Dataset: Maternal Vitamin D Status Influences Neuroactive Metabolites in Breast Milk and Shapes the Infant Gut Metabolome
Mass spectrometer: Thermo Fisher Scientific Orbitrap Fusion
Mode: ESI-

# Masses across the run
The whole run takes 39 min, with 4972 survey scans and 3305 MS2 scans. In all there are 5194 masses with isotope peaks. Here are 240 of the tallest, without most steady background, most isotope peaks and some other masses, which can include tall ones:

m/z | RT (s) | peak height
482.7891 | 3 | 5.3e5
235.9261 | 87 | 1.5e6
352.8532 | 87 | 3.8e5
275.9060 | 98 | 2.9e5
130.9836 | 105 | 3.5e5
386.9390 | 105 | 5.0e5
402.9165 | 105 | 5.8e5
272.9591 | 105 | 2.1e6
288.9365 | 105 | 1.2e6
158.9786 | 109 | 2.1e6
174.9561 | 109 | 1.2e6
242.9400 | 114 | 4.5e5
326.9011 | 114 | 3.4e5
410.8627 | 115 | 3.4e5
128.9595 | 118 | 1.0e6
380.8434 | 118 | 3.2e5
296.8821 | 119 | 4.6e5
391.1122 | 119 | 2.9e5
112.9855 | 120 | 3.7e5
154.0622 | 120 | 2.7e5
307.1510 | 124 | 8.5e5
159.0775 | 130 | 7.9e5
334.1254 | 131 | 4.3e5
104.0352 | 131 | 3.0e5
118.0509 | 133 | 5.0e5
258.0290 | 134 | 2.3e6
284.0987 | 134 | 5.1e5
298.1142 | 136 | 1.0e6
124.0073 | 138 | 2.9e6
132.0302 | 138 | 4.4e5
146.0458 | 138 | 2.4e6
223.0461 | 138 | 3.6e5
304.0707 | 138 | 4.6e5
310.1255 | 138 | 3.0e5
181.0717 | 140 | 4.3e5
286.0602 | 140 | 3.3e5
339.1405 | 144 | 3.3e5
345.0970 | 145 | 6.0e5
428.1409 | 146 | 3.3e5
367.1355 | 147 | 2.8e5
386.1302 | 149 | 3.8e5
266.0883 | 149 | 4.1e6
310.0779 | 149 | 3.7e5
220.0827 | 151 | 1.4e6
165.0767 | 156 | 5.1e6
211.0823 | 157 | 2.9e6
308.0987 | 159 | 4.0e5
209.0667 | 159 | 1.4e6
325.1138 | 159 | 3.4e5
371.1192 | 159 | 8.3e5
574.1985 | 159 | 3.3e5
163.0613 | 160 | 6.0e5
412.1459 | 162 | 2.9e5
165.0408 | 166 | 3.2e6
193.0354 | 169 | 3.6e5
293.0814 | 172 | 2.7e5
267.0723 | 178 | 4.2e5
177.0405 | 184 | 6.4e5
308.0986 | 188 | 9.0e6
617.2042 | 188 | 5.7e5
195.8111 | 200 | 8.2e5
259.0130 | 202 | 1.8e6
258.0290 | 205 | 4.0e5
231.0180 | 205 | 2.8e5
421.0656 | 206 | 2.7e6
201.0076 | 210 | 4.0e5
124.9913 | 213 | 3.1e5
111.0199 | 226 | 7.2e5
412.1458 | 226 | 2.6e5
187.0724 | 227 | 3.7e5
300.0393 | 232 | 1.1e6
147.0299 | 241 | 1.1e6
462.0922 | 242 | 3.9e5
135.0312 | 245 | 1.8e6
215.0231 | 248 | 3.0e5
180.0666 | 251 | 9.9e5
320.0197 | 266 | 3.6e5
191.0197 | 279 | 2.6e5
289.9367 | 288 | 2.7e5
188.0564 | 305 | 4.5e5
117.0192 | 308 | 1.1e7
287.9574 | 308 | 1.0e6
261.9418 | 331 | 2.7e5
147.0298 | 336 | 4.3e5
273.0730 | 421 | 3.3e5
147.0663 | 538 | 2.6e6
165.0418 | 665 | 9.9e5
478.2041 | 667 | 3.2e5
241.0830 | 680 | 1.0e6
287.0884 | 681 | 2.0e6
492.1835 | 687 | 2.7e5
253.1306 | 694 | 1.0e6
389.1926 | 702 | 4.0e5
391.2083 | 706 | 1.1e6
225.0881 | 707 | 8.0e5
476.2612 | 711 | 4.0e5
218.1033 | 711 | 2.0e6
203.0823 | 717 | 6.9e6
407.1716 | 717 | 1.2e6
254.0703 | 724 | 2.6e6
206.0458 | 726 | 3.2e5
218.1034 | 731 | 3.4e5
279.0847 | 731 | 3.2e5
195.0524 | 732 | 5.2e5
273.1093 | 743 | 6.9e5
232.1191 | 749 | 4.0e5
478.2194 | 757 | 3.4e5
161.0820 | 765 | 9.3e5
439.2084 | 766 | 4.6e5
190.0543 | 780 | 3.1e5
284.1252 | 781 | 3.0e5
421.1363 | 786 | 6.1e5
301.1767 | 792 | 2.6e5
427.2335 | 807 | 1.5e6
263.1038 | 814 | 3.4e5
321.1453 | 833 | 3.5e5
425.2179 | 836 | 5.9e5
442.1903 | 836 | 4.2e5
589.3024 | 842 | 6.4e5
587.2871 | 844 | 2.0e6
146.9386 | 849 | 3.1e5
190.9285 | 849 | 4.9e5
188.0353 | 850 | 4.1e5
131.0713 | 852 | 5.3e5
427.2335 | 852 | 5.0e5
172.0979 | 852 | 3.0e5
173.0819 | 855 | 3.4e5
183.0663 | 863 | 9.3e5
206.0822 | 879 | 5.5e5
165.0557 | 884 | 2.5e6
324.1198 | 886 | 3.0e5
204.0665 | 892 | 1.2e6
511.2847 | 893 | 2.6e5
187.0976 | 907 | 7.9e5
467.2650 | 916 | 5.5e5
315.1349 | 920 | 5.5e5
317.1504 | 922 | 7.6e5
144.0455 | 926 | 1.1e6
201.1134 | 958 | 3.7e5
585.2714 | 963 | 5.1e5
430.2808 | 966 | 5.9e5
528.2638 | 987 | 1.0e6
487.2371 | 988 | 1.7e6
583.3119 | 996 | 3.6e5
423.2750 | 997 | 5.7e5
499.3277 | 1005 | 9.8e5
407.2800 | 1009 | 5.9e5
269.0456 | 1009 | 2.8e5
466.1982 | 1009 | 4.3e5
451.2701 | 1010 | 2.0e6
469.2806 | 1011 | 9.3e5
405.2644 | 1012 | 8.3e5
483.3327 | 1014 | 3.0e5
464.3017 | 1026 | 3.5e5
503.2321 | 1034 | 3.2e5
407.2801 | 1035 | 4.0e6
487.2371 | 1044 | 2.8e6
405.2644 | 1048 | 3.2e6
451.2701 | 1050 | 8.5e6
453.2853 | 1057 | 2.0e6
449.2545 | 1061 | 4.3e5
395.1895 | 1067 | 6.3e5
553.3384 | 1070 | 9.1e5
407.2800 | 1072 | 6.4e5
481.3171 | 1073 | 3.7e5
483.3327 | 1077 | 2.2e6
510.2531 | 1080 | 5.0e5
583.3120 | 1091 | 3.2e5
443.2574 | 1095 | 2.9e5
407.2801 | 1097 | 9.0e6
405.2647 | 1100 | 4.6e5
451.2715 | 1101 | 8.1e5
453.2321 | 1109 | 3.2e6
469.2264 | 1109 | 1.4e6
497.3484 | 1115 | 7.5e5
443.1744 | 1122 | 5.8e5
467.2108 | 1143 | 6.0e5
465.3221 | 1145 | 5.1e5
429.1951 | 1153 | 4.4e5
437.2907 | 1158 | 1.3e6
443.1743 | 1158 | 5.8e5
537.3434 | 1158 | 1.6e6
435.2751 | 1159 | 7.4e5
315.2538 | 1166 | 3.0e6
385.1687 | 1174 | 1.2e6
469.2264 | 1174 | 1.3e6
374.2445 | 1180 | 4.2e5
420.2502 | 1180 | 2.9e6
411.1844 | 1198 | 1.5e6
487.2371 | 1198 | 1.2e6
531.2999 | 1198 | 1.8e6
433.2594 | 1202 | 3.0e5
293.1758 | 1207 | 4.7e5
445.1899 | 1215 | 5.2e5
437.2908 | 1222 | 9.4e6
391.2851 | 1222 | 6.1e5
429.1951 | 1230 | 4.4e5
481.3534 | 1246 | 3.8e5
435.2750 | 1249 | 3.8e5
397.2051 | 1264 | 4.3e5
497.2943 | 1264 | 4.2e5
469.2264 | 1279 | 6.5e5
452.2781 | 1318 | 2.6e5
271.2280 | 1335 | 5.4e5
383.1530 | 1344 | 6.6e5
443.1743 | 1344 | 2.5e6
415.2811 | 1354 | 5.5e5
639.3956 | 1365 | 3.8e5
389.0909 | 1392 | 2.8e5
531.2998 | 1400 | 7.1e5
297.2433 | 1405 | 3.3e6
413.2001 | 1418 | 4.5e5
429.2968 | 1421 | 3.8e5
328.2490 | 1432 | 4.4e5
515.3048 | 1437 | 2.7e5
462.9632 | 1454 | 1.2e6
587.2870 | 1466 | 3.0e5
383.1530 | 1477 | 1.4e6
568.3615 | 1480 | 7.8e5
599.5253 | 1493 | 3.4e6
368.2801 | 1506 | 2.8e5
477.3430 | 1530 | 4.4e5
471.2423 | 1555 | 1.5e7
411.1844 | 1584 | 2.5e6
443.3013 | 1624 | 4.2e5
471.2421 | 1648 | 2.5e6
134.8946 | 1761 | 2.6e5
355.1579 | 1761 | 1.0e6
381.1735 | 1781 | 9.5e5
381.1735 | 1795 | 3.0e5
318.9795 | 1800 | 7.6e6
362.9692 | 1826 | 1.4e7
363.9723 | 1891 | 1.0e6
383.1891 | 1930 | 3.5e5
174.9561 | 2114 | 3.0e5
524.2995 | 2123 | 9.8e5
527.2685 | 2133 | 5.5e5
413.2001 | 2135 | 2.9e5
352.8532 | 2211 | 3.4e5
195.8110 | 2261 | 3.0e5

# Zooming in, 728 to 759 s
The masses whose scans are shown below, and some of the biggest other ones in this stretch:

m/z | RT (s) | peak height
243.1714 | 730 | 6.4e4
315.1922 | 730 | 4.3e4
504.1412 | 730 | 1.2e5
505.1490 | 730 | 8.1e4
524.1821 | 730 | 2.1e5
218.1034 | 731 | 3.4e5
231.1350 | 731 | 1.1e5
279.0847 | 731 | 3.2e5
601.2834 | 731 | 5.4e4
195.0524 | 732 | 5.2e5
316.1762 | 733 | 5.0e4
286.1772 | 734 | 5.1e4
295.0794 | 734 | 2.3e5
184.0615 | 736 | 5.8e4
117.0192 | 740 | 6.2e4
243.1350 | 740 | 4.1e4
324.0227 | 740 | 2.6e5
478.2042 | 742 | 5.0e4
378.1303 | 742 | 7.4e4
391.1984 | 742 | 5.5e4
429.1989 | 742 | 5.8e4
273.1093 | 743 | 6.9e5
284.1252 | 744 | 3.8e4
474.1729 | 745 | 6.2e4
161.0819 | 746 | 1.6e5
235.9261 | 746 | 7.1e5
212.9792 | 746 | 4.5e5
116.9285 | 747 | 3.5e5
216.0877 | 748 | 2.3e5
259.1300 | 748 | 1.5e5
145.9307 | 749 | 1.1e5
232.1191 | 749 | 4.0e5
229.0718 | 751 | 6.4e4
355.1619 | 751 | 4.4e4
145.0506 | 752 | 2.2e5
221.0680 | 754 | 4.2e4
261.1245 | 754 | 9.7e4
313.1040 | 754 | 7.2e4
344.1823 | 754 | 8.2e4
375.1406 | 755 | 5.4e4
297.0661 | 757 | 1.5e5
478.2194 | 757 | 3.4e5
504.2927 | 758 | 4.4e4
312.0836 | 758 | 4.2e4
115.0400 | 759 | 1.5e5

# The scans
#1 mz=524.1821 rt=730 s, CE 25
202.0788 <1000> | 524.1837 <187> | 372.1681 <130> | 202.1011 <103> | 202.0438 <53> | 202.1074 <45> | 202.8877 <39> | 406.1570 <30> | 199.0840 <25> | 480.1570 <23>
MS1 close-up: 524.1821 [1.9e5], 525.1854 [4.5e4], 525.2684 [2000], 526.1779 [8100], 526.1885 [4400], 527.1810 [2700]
Candidate ion formulas, none certain: C20H35N3O9PS- 0.34. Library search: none.

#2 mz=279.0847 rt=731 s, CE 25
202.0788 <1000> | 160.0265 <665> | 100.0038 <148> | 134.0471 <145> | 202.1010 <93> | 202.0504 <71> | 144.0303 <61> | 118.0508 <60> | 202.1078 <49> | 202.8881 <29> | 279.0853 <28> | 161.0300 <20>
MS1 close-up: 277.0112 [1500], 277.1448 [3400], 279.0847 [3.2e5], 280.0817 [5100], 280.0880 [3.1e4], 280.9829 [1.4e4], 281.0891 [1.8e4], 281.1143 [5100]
Formula: undetermined. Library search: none.

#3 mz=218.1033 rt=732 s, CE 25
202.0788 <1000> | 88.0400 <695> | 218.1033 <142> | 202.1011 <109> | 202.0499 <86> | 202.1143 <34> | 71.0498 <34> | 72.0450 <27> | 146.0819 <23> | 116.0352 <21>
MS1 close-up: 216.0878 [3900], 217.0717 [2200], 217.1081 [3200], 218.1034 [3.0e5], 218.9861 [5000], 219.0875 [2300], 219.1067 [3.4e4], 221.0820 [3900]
Tentatively pantothenic acid, CC(C)(CO)C(O)C(=O)NCCC(=O)O (C9H17NO5, [M-H]-). Some main peaks are unassigned, so the spectrum may be mixed.

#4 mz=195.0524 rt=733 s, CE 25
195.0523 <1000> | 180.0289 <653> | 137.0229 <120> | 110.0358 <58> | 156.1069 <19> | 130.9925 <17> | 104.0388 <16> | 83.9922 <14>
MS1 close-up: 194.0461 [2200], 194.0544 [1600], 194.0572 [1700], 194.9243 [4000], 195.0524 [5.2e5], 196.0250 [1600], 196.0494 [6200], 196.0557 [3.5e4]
Tentatively 1,7-dimethyluric acid, Cn1c(=O)[nH]c2[nH]c(=O)n(C)c2c1=O (C7H8N4O3, [M-H]-). Estimated probability 0.58. Class: Imidazopyrimidines.
Peak formulas, by exact mass:
110.0358 C4H4N3O- (loss of C3H3NO2)
137.0229 C5H3N3O2-•
180.0289 C6H4N4O3-•
195.0523 C7H7N4O3- (precursor)
Ranked candidates for C7H8N4O3 [M-H]-:
1,7-dimethyluric acid, Cn1c(=O)[nH]c2[nH]c(=O)n(C)c2c1=O (0.58)
6,8-dihydroxy-3,7-dimethylpurin-2-one, Cn1c(=O)[nH]c(=O)c2c1[nH]c(=O)n2C (0.07)
1,3-dimethyluric acid, Cn1c(=O)c2[nH]c(=O)[nH]c2n(C)c1=O (0.05)
none of these (0.30)

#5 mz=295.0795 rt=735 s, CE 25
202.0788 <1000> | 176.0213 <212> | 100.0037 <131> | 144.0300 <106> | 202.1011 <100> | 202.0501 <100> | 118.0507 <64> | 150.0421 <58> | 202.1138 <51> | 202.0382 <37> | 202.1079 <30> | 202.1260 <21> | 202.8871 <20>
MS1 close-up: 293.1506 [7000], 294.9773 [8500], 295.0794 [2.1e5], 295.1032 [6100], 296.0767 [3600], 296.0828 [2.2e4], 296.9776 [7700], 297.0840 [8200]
Formula: undetermined. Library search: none.

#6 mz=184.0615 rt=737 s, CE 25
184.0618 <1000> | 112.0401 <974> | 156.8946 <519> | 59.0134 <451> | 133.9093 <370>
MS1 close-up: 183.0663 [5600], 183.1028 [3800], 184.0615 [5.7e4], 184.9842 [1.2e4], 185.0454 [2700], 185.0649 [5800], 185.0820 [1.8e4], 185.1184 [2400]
C8H10NO4-; most likely C8H11NO4 as [M-H]-. No structure assigned. Estimated probability 0.90.
Peak formulas, by exact mass:
59.0134 C2H3O2-
112.0401 C5H6NO2- (loss of C3H4O2)
184.0618 C8H10NO4- (precursor)
Ranked candidates for C8H11NO4 [M-H]-:
3-(3-hydroxy-4-oxo-2,3-dihydropyridin-1-yl)propanoic acid, O=C(O)CCN1C=CC(=O)C(O)C1 (0.14)
3-(2,6-dioxopiperidin-3-yl)propanoic acid, O=C(O)CCC1CCC(=O)NC1=O (0.08)
none of these (0.78)

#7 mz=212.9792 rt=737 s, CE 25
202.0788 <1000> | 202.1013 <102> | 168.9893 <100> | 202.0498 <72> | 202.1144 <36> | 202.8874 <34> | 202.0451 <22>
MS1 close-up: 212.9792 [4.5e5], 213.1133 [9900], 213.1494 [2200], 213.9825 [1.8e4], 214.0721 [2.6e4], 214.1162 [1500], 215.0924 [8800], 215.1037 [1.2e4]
Ion formula C4F7O2-; adduct and structure open. Some main peaks are unassigned, so the spectrum may be mixed.

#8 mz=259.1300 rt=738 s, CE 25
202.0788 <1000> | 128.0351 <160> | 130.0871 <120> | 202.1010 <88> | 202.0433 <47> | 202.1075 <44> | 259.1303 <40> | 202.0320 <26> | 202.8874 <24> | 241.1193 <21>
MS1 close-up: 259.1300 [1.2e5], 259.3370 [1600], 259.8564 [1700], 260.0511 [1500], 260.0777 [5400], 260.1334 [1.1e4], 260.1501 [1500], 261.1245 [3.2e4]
Ion formula C11H19N2O5-; adduct and structure open. Some main peaks are unassigned, so the spectrum may be mixed.

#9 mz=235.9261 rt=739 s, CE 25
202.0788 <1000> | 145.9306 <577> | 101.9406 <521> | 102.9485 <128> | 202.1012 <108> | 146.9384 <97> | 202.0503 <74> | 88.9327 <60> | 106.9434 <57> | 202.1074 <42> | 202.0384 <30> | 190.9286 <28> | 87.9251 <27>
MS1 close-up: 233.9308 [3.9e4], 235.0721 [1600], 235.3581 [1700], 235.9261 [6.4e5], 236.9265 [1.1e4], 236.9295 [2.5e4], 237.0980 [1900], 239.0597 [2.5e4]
Reads as inorganic or metal-containing ion. Estimated probability 0.80.

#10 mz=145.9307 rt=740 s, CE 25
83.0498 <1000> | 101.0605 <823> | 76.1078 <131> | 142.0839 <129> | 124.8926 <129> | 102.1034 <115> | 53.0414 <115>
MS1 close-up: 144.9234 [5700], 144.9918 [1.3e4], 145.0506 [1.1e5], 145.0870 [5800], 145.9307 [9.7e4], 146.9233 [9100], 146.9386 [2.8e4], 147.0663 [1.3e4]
Formula: undetermined. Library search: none.

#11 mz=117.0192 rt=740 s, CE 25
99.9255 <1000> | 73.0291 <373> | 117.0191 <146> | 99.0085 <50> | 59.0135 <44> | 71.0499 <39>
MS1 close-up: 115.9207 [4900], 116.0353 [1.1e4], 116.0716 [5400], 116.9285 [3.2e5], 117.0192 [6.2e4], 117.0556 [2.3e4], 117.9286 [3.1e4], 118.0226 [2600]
C4H5O4-; most likely C4H6O4 as [M-H]-. No structure assigned. The spectrum may be mixed.

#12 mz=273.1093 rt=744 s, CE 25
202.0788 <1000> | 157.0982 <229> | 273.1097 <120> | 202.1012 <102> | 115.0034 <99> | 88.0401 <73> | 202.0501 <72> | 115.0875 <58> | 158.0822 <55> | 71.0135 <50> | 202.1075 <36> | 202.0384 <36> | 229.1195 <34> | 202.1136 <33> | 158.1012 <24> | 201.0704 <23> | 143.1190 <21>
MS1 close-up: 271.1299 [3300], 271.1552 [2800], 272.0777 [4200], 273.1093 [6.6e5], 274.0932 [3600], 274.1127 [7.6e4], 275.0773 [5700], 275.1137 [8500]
Formula: undetermined. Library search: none.

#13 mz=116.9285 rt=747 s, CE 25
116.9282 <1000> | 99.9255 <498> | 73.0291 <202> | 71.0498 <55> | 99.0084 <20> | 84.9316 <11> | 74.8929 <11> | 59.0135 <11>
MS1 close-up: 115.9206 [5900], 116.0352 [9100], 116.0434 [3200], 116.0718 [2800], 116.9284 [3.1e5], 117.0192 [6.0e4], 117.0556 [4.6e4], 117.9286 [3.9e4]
Formula: undetermined. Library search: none.

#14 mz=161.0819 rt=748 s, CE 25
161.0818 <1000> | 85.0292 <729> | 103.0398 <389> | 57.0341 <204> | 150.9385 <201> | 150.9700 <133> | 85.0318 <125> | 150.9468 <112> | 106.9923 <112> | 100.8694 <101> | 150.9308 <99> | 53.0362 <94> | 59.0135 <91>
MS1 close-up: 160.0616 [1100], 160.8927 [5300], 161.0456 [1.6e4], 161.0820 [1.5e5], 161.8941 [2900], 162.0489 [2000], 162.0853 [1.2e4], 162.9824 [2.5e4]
Ion formula C7H13O4-; adduct and structure open. Estimated probability 0.96.
Peak formulas, by exact mass:
57.0341 C3H5O-
59.0135 C2H3O2-
85.0292 C4H5O2- (loss of C3H8O2)
103.0398 C4H7O3- (loss of C3H6O)
161.0818 C7H13O4- (precursor)

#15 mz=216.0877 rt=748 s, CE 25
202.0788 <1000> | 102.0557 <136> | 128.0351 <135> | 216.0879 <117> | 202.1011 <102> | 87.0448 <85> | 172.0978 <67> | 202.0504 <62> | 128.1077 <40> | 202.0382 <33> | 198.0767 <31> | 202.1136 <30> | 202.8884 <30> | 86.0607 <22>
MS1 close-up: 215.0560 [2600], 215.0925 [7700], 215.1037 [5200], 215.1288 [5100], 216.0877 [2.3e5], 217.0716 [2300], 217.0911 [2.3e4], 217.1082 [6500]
Ion formula C9H14NO5-; adduct and structure open. Some main peaks are unassigned, so the spectrum may be mixed.

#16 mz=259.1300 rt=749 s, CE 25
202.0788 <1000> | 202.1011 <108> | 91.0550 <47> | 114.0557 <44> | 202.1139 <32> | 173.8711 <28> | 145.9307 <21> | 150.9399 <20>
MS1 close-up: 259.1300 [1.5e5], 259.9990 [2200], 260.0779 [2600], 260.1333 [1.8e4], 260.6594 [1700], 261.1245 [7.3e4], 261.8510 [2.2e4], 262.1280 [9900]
Ion formula C11H19N2O5-; adduct and structure open. A better scan would help confirm this. Some main peaks are unassigned, so the spectrum may be mixed.

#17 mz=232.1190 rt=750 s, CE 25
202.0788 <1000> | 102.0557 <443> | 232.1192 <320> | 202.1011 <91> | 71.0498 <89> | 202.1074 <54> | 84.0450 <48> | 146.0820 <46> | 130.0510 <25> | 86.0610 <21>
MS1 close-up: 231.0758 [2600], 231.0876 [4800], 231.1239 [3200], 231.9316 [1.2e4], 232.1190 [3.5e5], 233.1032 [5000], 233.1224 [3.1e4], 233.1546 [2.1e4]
Best ion formula, uncertain: C10H18NO5-. Some main peaks are unassigned, so the spectrum may be mixed.

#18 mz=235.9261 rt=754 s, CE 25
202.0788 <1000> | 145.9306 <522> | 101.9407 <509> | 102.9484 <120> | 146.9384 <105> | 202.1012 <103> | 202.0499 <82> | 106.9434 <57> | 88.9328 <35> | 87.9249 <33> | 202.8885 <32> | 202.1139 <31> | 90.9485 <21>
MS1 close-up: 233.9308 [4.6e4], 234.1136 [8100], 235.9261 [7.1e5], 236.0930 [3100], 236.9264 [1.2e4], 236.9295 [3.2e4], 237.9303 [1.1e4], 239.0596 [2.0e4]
Reads as inorganic or metal-containing ion. Estimated probability 0.80.

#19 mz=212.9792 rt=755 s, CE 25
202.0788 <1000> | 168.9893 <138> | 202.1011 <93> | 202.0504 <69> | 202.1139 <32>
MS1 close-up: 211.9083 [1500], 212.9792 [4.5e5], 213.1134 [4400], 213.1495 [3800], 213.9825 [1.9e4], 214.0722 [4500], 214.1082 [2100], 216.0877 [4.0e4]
Ion formula C4F7O2-; adduct and structure open. Some main peaks are unassigned, so the spectrum may be mixed.

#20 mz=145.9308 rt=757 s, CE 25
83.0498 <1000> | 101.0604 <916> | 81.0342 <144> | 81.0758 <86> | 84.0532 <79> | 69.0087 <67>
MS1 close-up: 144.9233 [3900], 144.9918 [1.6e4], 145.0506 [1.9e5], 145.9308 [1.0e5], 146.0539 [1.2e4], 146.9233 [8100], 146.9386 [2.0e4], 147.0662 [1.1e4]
Formula: undetermined. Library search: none.

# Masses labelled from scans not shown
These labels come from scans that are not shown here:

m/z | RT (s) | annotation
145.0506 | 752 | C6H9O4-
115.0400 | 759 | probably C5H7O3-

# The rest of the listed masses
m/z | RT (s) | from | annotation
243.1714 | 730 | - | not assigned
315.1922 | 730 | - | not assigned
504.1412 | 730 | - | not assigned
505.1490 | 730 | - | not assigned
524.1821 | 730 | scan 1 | not assigned
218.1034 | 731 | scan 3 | tentatively pantothenic acid, C9H17NO5 [M-H]- (the spectrum may be mixed)
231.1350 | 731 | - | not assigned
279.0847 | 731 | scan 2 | not assigned
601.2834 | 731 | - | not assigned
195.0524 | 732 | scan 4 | tentatively 1,7-dimethyluric acid, C7H8N4O3 [M-H]-
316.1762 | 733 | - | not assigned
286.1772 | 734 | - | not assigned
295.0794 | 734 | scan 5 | not assigned
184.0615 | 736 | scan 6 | probably C8H11NO4 [M-H]-
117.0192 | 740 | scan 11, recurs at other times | probably C4H6O4 [M-H]- (the spectrum may be mixed) (perhaps background, or a peak's tail)
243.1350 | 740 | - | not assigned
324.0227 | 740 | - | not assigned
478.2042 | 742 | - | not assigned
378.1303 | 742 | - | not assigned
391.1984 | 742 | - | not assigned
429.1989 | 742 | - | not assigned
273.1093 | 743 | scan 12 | not assigned
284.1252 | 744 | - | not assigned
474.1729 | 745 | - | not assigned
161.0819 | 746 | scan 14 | C7H13O4-
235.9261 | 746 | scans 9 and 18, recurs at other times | probably an inorganic or metal-containing ion (perhaps background, or a peak's tail)
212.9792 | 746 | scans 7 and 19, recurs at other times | probably C4F7O2- (the spectrum may be mixed) (perhaps background, or a peak's tail)
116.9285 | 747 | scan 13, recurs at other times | not assigned (perhaps background, or a peak's tail)
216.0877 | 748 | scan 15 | probably C9H14NO5- (the spectrum may be mixed)
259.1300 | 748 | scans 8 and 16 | probably C11H19N2O5- (the spectrum may be mixed)
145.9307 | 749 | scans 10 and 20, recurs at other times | not assigned (perhaps background, or a peak's tail)
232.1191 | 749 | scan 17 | tentatively C10H18NO5- (the spectrum may be mixed)
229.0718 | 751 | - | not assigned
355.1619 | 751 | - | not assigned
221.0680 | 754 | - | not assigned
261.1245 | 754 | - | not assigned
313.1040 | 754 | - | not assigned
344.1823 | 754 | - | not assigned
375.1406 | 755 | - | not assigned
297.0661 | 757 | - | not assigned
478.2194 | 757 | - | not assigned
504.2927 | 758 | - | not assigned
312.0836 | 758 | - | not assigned